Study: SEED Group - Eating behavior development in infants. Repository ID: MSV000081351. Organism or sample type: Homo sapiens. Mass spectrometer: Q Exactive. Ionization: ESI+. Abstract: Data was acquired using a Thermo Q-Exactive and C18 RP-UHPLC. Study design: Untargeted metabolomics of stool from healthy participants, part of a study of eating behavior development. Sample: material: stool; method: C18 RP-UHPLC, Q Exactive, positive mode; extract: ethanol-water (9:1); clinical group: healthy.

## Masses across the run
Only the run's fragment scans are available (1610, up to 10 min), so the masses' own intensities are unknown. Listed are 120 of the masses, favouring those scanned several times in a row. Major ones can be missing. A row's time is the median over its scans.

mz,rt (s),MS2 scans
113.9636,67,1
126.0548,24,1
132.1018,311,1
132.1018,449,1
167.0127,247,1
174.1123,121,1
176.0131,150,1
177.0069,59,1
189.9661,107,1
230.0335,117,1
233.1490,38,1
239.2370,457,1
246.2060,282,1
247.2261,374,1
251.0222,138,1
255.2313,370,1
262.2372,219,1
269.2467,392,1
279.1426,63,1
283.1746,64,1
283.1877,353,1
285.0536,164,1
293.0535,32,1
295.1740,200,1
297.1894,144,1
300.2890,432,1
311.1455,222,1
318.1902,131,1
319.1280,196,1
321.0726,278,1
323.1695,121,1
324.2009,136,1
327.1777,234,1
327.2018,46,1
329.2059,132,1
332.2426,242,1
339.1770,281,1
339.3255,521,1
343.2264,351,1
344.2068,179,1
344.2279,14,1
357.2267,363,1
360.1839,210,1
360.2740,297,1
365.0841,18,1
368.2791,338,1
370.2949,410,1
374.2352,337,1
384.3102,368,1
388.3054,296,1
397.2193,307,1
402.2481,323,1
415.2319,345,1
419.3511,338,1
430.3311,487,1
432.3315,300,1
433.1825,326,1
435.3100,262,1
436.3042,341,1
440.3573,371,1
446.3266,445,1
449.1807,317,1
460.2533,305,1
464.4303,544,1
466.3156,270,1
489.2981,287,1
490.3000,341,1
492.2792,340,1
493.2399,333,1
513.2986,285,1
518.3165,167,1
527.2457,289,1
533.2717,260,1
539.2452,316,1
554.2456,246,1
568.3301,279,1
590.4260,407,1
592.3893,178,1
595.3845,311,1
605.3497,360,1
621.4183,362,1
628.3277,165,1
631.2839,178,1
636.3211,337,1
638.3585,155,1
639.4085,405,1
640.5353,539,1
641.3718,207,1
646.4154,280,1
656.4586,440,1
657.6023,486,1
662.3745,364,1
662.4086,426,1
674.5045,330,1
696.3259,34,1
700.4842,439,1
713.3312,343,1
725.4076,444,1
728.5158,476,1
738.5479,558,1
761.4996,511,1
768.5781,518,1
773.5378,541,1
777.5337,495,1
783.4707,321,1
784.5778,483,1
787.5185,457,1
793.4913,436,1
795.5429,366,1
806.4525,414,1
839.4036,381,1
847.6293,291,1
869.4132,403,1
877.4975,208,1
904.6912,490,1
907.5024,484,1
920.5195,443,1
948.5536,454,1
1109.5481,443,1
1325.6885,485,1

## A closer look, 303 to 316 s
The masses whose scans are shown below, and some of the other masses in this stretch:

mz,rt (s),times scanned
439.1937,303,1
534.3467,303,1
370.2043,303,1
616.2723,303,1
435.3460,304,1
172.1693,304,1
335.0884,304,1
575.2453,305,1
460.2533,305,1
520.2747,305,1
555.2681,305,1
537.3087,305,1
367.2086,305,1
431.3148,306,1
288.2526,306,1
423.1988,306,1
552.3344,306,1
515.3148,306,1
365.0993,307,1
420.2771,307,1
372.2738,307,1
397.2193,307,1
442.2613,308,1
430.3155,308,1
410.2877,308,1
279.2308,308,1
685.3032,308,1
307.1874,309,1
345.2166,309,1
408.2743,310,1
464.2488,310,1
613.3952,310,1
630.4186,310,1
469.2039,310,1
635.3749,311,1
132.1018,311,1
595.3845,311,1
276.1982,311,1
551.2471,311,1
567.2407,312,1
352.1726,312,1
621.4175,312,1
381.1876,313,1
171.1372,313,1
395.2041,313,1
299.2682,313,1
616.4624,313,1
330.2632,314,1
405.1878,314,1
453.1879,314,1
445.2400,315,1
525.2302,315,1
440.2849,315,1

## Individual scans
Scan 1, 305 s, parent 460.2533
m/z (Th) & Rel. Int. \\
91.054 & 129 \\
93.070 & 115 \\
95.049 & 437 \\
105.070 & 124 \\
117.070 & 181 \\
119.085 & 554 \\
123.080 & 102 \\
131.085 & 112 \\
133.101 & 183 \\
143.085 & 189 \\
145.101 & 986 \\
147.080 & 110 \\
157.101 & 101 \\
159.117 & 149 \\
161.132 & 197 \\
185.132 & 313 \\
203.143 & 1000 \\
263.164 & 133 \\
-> Likely formula C22H34O9 ([M+NH4]+, ion C22H38NO9+). Confidence 0.96.
Annotated peaks:
91.054 C7H7+
93.070 C7H9+
95.049 C6H7O+
105.070 C8H9+
117.070 C9H9+
119.085 C9H11+
123.080 C8H11O+
131.085 C10H11+
143.085 C11H11+
145.101 C11H13+
147.080 C10H11O+
157.101 C12H13+
159.117 C12H15+
161.132 C12H17+
185.132 C14H17+
203.143 C14H19O+
263.164 C16H23O3+

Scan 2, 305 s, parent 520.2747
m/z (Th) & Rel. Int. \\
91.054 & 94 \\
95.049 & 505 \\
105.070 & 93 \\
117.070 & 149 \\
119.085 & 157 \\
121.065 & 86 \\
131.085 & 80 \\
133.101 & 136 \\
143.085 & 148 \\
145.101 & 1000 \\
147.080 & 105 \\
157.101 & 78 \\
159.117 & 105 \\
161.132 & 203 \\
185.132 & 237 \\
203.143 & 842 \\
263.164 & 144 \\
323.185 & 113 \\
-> Likely formula C24H38O11 ([M+NH4]+, ion C24H42NO11+). Confidence 0.93.
Annotated peaks:
91.054 C7H7+
95.049 C6H7O+
105.070 C8H9+
117.070 C9H9+
119.085 C9H11+
121.065 C8H9O+
131.085 C10H11+
143.085 C11H11+
145.101 C11H13+
147.080 C10H11O+
157.101 C12H13+
159.117 C12H15+
161.132 C12H17+
185.132 C14H17+
203.143 C14H19O+
263.164 C16H23O3+
323.185 C18H27O5+

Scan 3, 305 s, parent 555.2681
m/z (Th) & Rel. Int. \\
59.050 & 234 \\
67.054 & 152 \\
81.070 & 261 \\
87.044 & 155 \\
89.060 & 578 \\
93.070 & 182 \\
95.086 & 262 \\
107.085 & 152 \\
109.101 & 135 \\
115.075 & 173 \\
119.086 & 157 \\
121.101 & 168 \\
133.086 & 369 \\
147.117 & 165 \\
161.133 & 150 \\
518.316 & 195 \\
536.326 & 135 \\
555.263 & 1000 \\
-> Low-mass fragments fit 161.133 C12H17+, 147.117 C11H15+, 119.086 C9H11+, 115.075 C6H11O2+, 109.101 C8H13+, 107.085 C8H11+, 95.086 C7H11+, 93.070 C7H9+, 89.060 C4H9O2+, 87.044 C4H7O2+, 81.070 C6H9+, 67.054 C5H7+, 59.050 C3H7O+. Possible markers: 89.060 (polyethylene glycol unit).

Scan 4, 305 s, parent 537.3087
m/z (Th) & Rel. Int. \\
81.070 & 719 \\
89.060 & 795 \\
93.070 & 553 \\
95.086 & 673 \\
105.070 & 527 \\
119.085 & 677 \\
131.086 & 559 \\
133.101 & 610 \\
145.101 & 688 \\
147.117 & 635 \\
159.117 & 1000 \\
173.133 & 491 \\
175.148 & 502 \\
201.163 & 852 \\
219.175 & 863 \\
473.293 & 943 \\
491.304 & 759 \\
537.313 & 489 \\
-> Losses from the precursor: CH2O2 to 491.304, CH2O2 + H2O to 473.293. Low-mass fragments fit 173.133 C13H17+, 159.117 C12H15+, 147.117 C11H15+, 145.101 C11H13+, 131.086 C10H11+, 119.085 C9H11+, 105.070 C8H9+, 95.086 C7H11+, 93.070 C7H9+, 89.060 C4H9O2+, 81.070 C6H9+. Possible markers: 89.060 (polyethylene glycol unit). Ranked ion formulas (unconfirmed): C26H49O9S+ 0.18.

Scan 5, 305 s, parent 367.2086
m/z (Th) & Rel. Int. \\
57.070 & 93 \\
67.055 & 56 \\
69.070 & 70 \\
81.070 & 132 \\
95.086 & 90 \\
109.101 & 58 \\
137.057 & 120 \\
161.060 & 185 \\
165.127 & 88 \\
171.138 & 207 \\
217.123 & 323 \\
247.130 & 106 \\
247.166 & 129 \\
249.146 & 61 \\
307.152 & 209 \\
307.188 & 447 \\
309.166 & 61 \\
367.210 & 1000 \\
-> Likely formula C18H32O6 ([M+Na]+, ion C18H32NaO6+). Confidence 0.77.
Annotated peaks:
57.070 C4H9+
67.055 C5H7+
69.070 C5H9+
81.070 C6H9+
95.086 C7H11+
109.101 C8H13+
137.057 C6H10NaO2+
161.060 C10H9O2+
165.127 C11H17O+
171.138 C10H19O2+
247.130 C13H20NaO3+
247.166 C14H24NaO2+
249.146 C13H22NaO3+
307.152 C15H24NaO5+ (loss of C3H8O)
307.188 C16H28NaO4+ (loss of C2H4O2)
309.166 C15H26NaO5+ (loss of C3H6O)
367.210 C18H32NaO6+ precursor

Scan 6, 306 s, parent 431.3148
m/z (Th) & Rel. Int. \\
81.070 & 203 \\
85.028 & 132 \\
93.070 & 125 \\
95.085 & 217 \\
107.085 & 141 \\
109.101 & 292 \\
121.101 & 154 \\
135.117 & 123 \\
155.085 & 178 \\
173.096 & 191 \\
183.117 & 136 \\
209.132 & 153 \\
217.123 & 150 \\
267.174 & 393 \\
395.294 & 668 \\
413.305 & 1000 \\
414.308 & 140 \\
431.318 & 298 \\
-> Ion formula C27H43O4+; adduct and structure open. Confidence 0.99.
Annotated peaks:
81.070 C6H9+
85.028 C4H5O2+
93.070 C7H9+
95.085 C7H11+
107.085 C8H11+
109.101 C8H13+
135.117 C10H15+
155.085 C12H11+
173.096 C12H13O+
183.117 C14H15+
209.132 C16H17+
217.123 C14H17O2+
395.294 C27H39O2+ (loss of 2 H2O)
413.305 C27H41O3+ (loss of H2O)
431.318 C27H43O4+ precursor

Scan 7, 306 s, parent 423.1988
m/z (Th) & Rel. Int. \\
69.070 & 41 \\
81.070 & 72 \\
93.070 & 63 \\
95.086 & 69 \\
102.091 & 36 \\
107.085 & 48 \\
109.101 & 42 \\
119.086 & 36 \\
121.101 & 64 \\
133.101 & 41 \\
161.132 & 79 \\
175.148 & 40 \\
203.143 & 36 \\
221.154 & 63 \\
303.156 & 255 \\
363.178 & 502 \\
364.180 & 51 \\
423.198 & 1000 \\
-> Likely formula C20H32O8 ([M+Na]+, ion C20H32NaO8+). Confidence 0.98.
Annotated peaks:
69.070 C5H9+
81.070 C6H9+
93.070 C7H9+
95.086 C7H11+
107.085 C8H11+
109.101 C8H13+
119.086 C9H11+
161.132 C12H17+
175.148 C13H19+
203.143 C14H19O+
221.154 C14H21O2+
303.156 C16H24NaO4+
363.178 C18H28NaO6+ (loss of C2H4O2)
423.198 C20H32NaO8+ precursor

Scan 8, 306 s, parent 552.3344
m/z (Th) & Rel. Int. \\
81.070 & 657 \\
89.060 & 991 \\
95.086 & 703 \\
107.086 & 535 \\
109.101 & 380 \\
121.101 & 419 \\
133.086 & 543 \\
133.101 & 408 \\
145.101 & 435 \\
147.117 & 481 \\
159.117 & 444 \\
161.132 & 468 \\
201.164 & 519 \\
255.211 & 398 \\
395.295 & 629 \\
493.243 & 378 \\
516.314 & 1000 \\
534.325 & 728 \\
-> Ion formula C30H50NO6S+; adduct and structure open. Confidence 0.94. Likely class: Steroids and steroid derivatives.
Annotated peaks:
81.070 C6H9+
95.086 C7H11+
107.086 C8H11+
109.101 C8H13+
145.101 C11H13+
147.117 C11H15+
159.117 C12H15+
161.132 C12H17+
201.164 C15H21+
255.211 C19H27+
395.295 C27H39O2+
516.314 C30H46NO4S+ (loss of 2 H2O)
534.325 C30H48NO5S+ (loss of H2O)

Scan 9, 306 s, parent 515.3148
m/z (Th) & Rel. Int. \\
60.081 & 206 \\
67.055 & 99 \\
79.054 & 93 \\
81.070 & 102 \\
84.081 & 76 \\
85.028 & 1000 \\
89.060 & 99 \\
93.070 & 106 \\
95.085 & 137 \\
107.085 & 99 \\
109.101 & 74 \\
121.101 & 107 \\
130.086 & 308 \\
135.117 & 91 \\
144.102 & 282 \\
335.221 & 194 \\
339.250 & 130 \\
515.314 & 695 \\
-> Low-mass fragments fit 144.102 C7H14NO2+, 135.117 C10H15+, 130.086 C6H12NO2+, 109.101 C8H13+, 107.085 C8H11+, 95.085 C7H11+, 93.070 C7H9+, 89.060 C4H9O2+, 85.028 C4H5O2+, 84.081 C5H10N+, 81.070 C6H9+, 79.054 C6H7+, 67.055 C5H7+, 60.081 C3H10N+. Possible markers: 85.028 (the acylcarnitine marker). Ranked ion formulas (unconfirmed): C26H47N2O6S+ 0.38.

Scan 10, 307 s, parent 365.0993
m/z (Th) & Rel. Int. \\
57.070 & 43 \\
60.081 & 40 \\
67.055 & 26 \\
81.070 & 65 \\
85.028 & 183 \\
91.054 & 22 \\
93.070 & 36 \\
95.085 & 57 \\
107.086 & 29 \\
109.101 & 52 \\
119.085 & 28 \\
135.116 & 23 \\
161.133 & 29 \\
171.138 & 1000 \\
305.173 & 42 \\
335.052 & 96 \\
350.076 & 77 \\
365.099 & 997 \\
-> Ranked ion formulas (unconfirmed): C14H22O9P+ 0.85. The first would be C14H21O9P as [M+H]+. Under C14H22O9P+: fragments: 335.052 C12H16O9P+, 171.138 C10H19O2+, 109.101 C8H13+, 95.085 C7H11+, 85.028 C4H5O2+, 81.070 C6H9+, 57.070 C4H9+.

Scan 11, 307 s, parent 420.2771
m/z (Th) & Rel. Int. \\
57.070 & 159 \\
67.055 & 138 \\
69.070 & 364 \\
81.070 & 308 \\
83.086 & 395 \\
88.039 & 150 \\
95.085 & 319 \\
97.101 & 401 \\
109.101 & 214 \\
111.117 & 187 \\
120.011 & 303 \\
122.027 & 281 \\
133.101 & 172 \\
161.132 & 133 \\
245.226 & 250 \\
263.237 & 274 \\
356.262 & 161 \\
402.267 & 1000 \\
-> Likely formula C21H41NO5S ([M+H]+, ion C21H42NO5S+). Confidence 0.98.
Annotated peaks:
57.070 C4H9+
67.055 C5H7+
69.070 C5H9+
81.070 C6H9+
83.086 C6H11+
88.039 C3H6NO2+
95.085 C7H11+
97.101 C7H13+
109.101 C8H13+
111.117 C8H15+
120.011 C3H6NO2S+
122.027 C3H8NO2S+
161.132 C12H17+
245.226 C18H29+
263.237 C18H31O+
356.262 C20H38NO2S+ (loss of CH2O2 + H2O)
402.267 C21H40NO4S+ (loss of H2O)

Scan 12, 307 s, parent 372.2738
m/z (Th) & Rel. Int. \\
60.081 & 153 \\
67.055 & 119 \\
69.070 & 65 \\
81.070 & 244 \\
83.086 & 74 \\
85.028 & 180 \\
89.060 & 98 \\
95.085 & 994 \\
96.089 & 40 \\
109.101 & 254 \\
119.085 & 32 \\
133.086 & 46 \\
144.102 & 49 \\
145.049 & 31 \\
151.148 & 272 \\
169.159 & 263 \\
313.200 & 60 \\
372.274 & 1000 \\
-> Ion formula C20H38NO5+; adduct and structure open. Confidence 0.94.
Annotated peaks:
60.081 C3H10N+
67.055 C5H7+
69.070 C5H9+
81.070 C6H9+
83.086 C6H11+
85.028 C4H5O2+
95.085 C7H11+
109.101 C8H13+
144.102 C7H14NO2+
151.148 C11H19+
169.159 C11H21O+
313.200 C17H29O5+ (loss of C3H9N)
372.274 C20H38NO5+ precursor

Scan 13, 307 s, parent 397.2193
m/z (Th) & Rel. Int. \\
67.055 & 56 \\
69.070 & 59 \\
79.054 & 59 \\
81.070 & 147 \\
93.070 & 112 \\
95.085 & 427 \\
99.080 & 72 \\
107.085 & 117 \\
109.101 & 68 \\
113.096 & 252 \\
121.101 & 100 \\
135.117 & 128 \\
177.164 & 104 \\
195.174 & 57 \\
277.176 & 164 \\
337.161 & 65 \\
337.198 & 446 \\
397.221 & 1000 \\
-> Likely formula C19H34O7 ([M+Na]+, ion C19H34NaO7+). Confidence 0.93.
Annotated peaks:
67.055 C5H7+
69.070 C5H9+
79.054 C6H7+
81.070 C6H9+
93.070 C7H9+
95.085 C7H11+
99.080 C6H11O+
107.085 C8H11+
109.101 C8H13+
113.096 C7H13O+
135.117 C10H15+
177.164 C13H21+
195.174 C13H23O+
277.176 C15H26NaO3+
337.161 C16H26NaO6+ (loss of C3H8O)
337.198 C17H30NaO5+ (loss of C2H4O2)
397.221 C19H34NaO7+ precursor

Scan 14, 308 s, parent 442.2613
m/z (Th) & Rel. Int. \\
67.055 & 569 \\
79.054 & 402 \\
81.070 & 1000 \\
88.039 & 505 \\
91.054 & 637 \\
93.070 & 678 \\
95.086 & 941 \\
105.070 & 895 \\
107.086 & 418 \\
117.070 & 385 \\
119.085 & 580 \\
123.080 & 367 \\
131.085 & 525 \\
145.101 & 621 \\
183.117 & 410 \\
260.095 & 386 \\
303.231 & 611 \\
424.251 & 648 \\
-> Likely formula C23H39NO5S ([M+H]+, ion C23H40NO5S+). Confidence 0.78.
Annotated peaks:
67.055 C5H7+
79.054 C6H7+
81.070 C6H9+
88.039 C3H6NO2+
91.054 C7H7+
93.070 C7H9+
95.086 C7H11+
105.070 C8H9+
107.086 C8H11+
117.070 C9H9+
119.085 C9H11+
123.080 C8H11O+
131.085 C10H11+
145.101 C11H13+
183.117 C14H15+
260.095 C11H18NO4S+
303.231 C20H31O2+
424.251 C23H38NO4S+ (loss of H2O)

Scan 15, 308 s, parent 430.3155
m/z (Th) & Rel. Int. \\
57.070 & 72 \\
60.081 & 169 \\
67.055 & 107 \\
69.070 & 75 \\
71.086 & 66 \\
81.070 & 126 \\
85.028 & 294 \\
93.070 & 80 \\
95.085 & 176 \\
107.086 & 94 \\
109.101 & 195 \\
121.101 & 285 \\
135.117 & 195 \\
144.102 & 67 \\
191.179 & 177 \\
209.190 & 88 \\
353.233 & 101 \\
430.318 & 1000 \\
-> CAR 16:1;O2, C23H43NO6, [M+H]+; acylcarnitine by its class-specific fragments.
Annotated peaks:
57.070 C4H9+
60.081 C3H10N+
67.055 C5H7+
69.070 C5H9+
71.086 C5H11+
81.070 C6H9+
85.028 C4H5O2+
93.070 C7H9+
95.085 C7H11+
107.086 C8H11+
109.101 C8H13+
135.117 C10H15+
144.102 C7H14NO2+
191.179 C14H23+
209.190 C14H25O+
353.233 C20H33O5+
430.318 C23H44NO6+ precursor

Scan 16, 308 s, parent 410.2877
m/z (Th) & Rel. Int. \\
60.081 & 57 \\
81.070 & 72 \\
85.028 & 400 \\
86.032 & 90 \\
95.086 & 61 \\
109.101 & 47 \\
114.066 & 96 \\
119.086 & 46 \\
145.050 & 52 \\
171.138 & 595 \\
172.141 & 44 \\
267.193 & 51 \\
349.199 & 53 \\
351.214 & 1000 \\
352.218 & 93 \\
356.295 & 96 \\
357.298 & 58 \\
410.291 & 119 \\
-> acylcarnitine; CAR 16:3;O; C23H39NO5; [M+H]+.
Annotated peaks:
60.081 C3H10N+
81.070 C6H9+
85.028 C4H5O2+
95.086 C7H11+
109.101 C8H13+
119.086 C9H11+
145.050 C6H9O4+
171.138 C10H19O2+
410.291 C23H40NO5+ precursor

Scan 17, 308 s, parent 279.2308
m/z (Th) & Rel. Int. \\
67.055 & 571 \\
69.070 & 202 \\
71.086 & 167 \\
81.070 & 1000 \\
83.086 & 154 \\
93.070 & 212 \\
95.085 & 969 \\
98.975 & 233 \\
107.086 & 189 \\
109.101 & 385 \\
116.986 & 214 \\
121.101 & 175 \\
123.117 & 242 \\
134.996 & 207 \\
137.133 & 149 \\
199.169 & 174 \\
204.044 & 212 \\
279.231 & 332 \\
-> Ion formula C18H31O2+; adduct and structure open. Confidence 1.00. Likely class: Fatty Acyls.
Annotated peaks:
67.055 C5H7+
69.070 C5H9+
71.086 C5H11+
81.070 C6H9+
83.086 C6H11+
93.070 C7H9+
95.085 C7H11+
107.086 C8H11+
109.101 C8H13+
123.117 C9H15+
137.133 C10H17+
199.169 C12H23O2+ (loss of C6H8)
279.231 C18H31O2+ precursor

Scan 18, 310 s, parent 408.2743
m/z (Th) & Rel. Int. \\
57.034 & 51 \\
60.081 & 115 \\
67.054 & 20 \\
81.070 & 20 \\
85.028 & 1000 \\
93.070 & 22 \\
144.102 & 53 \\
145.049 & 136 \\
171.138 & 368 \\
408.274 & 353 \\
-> CAR 16:4;O, C23H37NO5, [M+H]+; acylcarnitine by its class-specific fragments.
Annotated peaks:
57.034 C3H5O+
60.081 C3H10N+
85.028 C4H5O2+
144.102 C7H14NO2+
145.049 C6H9O4+
171.138 C10H19O2+
408.274 C23H38NO5+ precursor

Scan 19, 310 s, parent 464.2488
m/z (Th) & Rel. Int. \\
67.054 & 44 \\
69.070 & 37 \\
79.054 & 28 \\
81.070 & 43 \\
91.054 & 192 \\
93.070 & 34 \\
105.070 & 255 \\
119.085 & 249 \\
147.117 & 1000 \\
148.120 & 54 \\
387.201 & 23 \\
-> Likely formula C21H34O10 ([M+NH4]+, ion C21H38NO10+). Confidence 0.95. Likely class: Carboxylic acids and derivatives.
Annotated peaks:
67.054 C5H7+
81.070 C6H9+
91.054 C7H7+
105.070 C8H9+
119.085 C9H11+
147.117 C11H15+

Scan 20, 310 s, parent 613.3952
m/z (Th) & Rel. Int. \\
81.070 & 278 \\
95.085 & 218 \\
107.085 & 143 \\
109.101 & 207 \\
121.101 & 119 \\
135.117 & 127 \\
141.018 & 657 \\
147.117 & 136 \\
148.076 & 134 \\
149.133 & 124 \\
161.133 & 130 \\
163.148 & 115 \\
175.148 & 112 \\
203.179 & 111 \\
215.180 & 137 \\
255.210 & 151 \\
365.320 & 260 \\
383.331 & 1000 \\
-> Likely formula C33H56O10 ([M+H]+, ion C33H57O10+). Confidence 0.96. Likely class: Steroids and steroid derivatives.
Annotated peaks:
81.070 C6H9+
95.085 C7H11+
107.085 C8H11+
109.101 C8H13+
135.117 C10H15+
141.018 C6H5O4+
147.117 C11H15+
149.133 C11H17+
161.133 C12H17+
163.148 C12H19+
175.148 C13H19+
203.179 C15H23+
215.180 C16H23+
255.210 C19H27+
383.331 C27H43O+

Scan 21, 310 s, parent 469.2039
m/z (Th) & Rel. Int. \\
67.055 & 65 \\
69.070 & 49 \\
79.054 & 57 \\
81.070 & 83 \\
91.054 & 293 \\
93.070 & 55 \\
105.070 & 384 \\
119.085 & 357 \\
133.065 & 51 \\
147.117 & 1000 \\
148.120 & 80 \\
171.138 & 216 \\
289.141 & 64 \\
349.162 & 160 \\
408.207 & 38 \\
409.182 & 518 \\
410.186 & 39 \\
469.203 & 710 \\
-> Comes out with scan 19, and the two masses fit one molecule, C21H34O10, as [M+NH4]+ there and [M+Na]+ here. So this ion is probably C21H34NaO10+.
Annotated peaks:
67.055 C5H7+
69.070 C5H9+
79.054 C6H7+
81.070 C6H9+
91.054 C7H7+
93.070 C7H9+
105.070 C8H9+
119.085 C9H11+
133.065 C9H9O+
147.117 C11H15+
171.138 C10H19O2+
289.141 C15H22NaO4+
349.162 C17H26NaO6+
409.182 C19H30NaO8+ (loss of C2H4O2)
469.203 C21H34NaO10+ precursor

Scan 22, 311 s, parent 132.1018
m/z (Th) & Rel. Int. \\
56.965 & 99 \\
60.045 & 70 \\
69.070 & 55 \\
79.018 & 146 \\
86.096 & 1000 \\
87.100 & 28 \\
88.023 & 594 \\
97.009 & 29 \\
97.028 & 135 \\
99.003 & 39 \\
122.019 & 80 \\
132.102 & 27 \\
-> Ion formula C6H14NO2+; adduct and structure open. Confidence 1.00. Likely class: Carboxylic acids and derivatives. Possibly formed in the source.
Annotated peaks:
60.045 C2H6NO+ (loss of C4H8O)
69.070 C5H9+ (loss of CH5NO2)
86.096 C5H12N+ (loss of CH2O2)
132.102 C6H14NO2+ precursor

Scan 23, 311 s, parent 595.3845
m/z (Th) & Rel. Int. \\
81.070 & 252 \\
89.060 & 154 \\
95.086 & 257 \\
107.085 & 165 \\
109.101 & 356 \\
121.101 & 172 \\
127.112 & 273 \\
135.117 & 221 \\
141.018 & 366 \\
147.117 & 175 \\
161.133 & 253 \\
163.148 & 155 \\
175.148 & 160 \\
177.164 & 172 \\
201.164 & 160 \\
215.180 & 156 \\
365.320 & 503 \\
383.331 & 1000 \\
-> Comes out with scan 20, and together they fit one molecule, C33H56O10, as [M+H]+ there and [M+H-H2O]+ here. The ion is then C33H55O9+.
Annotated peaks:
81.070 C6H9+
95.086 C7H11+
107.085 C8H11+
109.101 C8H13+
127.112 C8H15O+
135.117 C10H15+
141.018 C6H5O4+
147.117 C11H15+
161.133 C12H17+
163.148 C12H19+
175.148 C13H19+
177.164 C13H21+
201.164 C15H21+
215.180 C16H23+
365.320 C27H41+
383.331 C27H43O+

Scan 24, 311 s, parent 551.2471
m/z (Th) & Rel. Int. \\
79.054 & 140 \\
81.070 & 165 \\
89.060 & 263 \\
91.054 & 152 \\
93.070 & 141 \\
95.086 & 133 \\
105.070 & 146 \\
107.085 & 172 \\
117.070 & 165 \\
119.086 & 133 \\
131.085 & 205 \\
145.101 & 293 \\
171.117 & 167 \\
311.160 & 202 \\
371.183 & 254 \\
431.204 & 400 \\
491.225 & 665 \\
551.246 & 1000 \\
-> Likely formula C26H40O11 ([M+Na]+, ion C26H40NaO11+). Confidence 0.97.
Annotated peaks:
79.054 C6H7+
81.070 C6H9+
89.060 C4H9O2+
91.054 C7H7+
93.070 C7H9+
95.086 C7H11+
105.070 C8H9+
107.085 C8H11+
117.070 C9H9+
119.086 C9H11+
131.085 C10H11+
145.101 C11H13+
171.117 C13H15+
311.160 C18H24NaO3+
371.183 C20H28NaO5+
431.204 C22H32NaO7+
491.225 C24H36NaO9+ (loss of C2H4O2)
551.246 C26H40NaO11+ precursor

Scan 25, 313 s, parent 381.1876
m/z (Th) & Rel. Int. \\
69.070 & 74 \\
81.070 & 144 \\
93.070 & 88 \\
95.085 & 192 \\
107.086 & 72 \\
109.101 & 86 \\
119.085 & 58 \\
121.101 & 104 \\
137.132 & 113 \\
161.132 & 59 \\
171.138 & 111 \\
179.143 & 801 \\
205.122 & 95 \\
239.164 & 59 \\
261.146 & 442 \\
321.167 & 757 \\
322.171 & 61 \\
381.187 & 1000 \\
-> Likely formula C18H30O7 ([M+Na]+, ion C18H30NaO7+). Confidence 0.97.
Annotated peaks:
69.070 C5H9+
81.070 C6H9+
93.070 C7H9+
95.085 C7H11+
107.086 C8H11+
109.101 C8H13+
119.085 C9H11+
137.132 C10H17+
161.132 C12H17+
171.138 C10H19O2+
179.143 C12H19O+
205.122 C13H17O2+
239.164 C14H23O3+
261.146 C14H22NaO3+
321.167 C16H26NaO5+ (loss of C2H4O2)
381.187 C18H30NaO7+ precursor

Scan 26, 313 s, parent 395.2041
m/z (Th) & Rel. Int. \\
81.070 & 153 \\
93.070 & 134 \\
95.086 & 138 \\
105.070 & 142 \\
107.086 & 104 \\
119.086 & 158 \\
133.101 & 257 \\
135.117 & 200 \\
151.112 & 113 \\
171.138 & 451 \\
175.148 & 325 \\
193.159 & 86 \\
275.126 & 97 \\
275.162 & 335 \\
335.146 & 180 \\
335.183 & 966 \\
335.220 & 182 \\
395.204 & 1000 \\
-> Likely formula C19H32O7 ([M+Na]+, ion C19H32NaO7+). Confidence 0.98.
Annotated peaks:
81.070 C6H9+
93.070 C7H9+
95.086 C7H11+
105.070 C8H9+
107.086 C8H11+
119.086 C9H11+
135.117 C10H15+
151.112 C10H15O+
171.138 C10H19O2+
175.148 C13H19+
193.159 C13H21O+
275.126 C14H20NaO4+
275.162 C15H24NaO3+
335.146 C16H24NaO6+ (loss of C3H8O)
335.183 C17H28NaO5+ (loss of C2H4O2)
395.204 C19H32NaO7+ precursor

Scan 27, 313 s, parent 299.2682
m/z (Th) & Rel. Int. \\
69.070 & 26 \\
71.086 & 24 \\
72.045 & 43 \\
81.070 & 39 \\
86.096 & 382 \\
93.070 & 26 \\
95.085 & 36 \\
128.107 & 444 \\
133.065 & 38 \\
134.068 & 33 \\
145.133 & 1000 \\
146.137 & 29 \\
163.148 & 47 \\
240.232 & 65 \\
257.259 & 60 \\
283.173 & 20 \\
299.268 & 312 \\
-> Likely formula C17H34N2O2 ([M+H]+, ion C17H35N2O2+). Confidence 0.98. Likely class: Carboximidic acids and derivatives.
Annotated peaks:
72.045 C3H6NO+
86.096 C5H12N+
128.107 C7H14NO+
145.133 C7H17N2O+
163.148 C12H19+
240.232 C15H30NO+ (loss of C2H5NO)
257.259 C15H33N2O+ (loss of C2H2O)
299.268 C17H35N2O2+ precursor
Candidates for C17H34N2O2 [M+H]+, with the chance of each:
CCCCCCCCCC(=O)NCCCCCNC(C)=O (in silico), p=0.22
none of these, p=0.78

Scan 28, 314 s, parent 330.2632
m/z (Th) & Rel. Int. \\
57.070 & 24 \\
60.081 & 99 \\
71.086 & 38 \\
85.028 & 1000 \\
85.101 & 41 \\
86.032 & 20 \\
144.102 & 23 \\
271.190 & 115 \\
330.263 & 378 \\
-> CAR 11:0, C18H35NO4, [M+H]+; acylcarnitine by its class-specific fragments.
Annotated peaks:
60.081 C3H10N+
85.028 C4H5O2+
85.101 C6H13+
271.190 C15H27O4+ (loss of C3H9N)
330.263 C18H36NO4+ precursor

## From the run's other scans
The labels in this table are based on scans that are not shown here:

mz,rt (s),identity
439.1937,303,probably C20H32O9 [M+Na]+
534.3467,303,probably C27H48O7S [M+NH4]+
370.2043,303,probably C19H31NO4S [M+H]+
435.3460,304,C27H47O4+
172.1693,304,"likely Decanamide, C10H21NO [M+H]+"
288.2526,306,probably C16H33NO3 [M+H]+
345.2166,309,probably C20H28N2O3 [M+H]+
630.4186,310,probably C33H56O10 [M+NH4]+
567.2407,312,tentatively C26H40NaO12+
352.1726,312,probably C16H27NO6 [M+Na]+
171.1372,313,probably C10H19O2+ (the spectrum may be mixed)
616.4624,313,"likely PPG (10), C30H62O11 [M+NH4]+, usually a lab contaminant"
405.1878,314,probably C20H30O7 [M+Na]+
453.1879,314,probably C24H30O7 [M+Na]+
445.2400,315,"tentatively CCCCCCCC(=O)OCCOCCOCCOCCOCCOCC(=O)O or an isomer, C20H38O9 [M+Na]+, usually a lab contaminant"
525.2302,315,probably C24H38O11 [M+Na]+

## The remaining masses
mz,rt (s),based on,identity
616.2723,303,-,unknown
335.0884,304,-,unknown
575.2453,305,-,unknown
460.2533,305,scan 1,probably C22H34O9 [M+NH4]+
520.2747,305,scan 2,probably C24H38O11 [M+NH4]+
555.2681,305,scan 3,unknown
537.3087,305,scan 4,unknown
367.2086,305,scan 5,probably C18H32O6 [M+Na]+
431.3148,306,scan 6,C27H43O4+
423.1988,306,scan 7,probably C20H32O8 [M+Na]+
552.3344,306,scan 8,C30H50NO6S+
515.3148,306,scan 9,unknown
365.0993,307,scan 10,unknown
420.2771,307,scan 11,probably C21H41NO5S [M+H]+
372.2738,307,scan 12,C20H38NO5+
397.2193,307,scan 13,probably C19H34O7 [M+Na]+
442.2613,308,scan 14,probably C23H39NO5S [M+H]+
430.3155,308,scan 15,"CAR 16:1;O2, C23H43NO6 [M+H]+"
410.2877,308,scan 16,"CAR 16:3;O, C23H39NO5 [M+H]+"
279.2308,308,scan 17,C18H31O2+
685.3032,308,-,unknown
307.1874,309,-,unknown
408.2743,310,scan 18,"CAR 16:4;O, C23H37NO5 [M+H]+"
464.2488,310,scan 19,probably C21H34O10 [M+NH4]+
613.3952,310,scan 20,probably C33H56O10 [M+H]+
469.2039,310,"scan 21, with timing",probably [M+Na]+ of the molecule that gives 464.2488 (C21H34O10)
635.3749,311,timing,probably [M+Na]+ of the molecule that gives 613.3952 (C33H56O10)
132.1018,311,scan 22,C6H14NO2+
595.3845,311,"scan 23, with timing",probably [M+H-H2O]+ of the molecule that gives 613.3952 (C33H56O10)
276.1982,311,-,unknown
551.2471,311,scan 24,probably C26H40O11 [M+Na]+
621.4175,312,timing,"probably [M+Na]+ of the molecule that gives 616.4624 (likely PPG (10)), usually a lab contaminant"
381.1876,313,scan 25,probably C18H30O7 [M+Na]+
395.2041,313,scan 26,probably C19H32O7 [M+Na]+
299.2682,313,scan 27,probably C17H34N2O2 [M+H]+
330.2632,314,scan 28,"CAR 11:0, C18H35NO4 [M+H]+"
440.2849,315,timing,"probably [M+NH4]+ of the molecule that gives 445.2400 (tentatively CCCCCCCC(=O)OCCOCCOCCOCCOCCOCC(=O)O or an isomer), usually a lab contaminant"

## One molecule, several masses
- At 310 s, 2 masses probably come from one molecule, C21H34O10: 464.2488 [M+NH4]+ and 469.2039 [M+Na]+.
- At 310 s, 3 masses probably come from one molecule, C33H56O10: 613.3952 [M+H]+, 635.3749 [M+Na]+ and 595.3845 [M+H-H2O]+.
- At 313 s, 2 masses probably come from one molecule, likely PPG (10) (C30H62O11), usually a lab contaminant: 616.4624 [M+NH4]+ and 621.4175 [M+Na]+.
- At 315 s, 2 masses probably come from one molecule, tentatively CCCCCCCC(=O)OCCOCCOCCOCCOCCOCC(=O)O or an isomer (C20H38O9), usually a lab contaminant: 445.2400 [M+Na]+ and 440.2849 [M+NH4]+.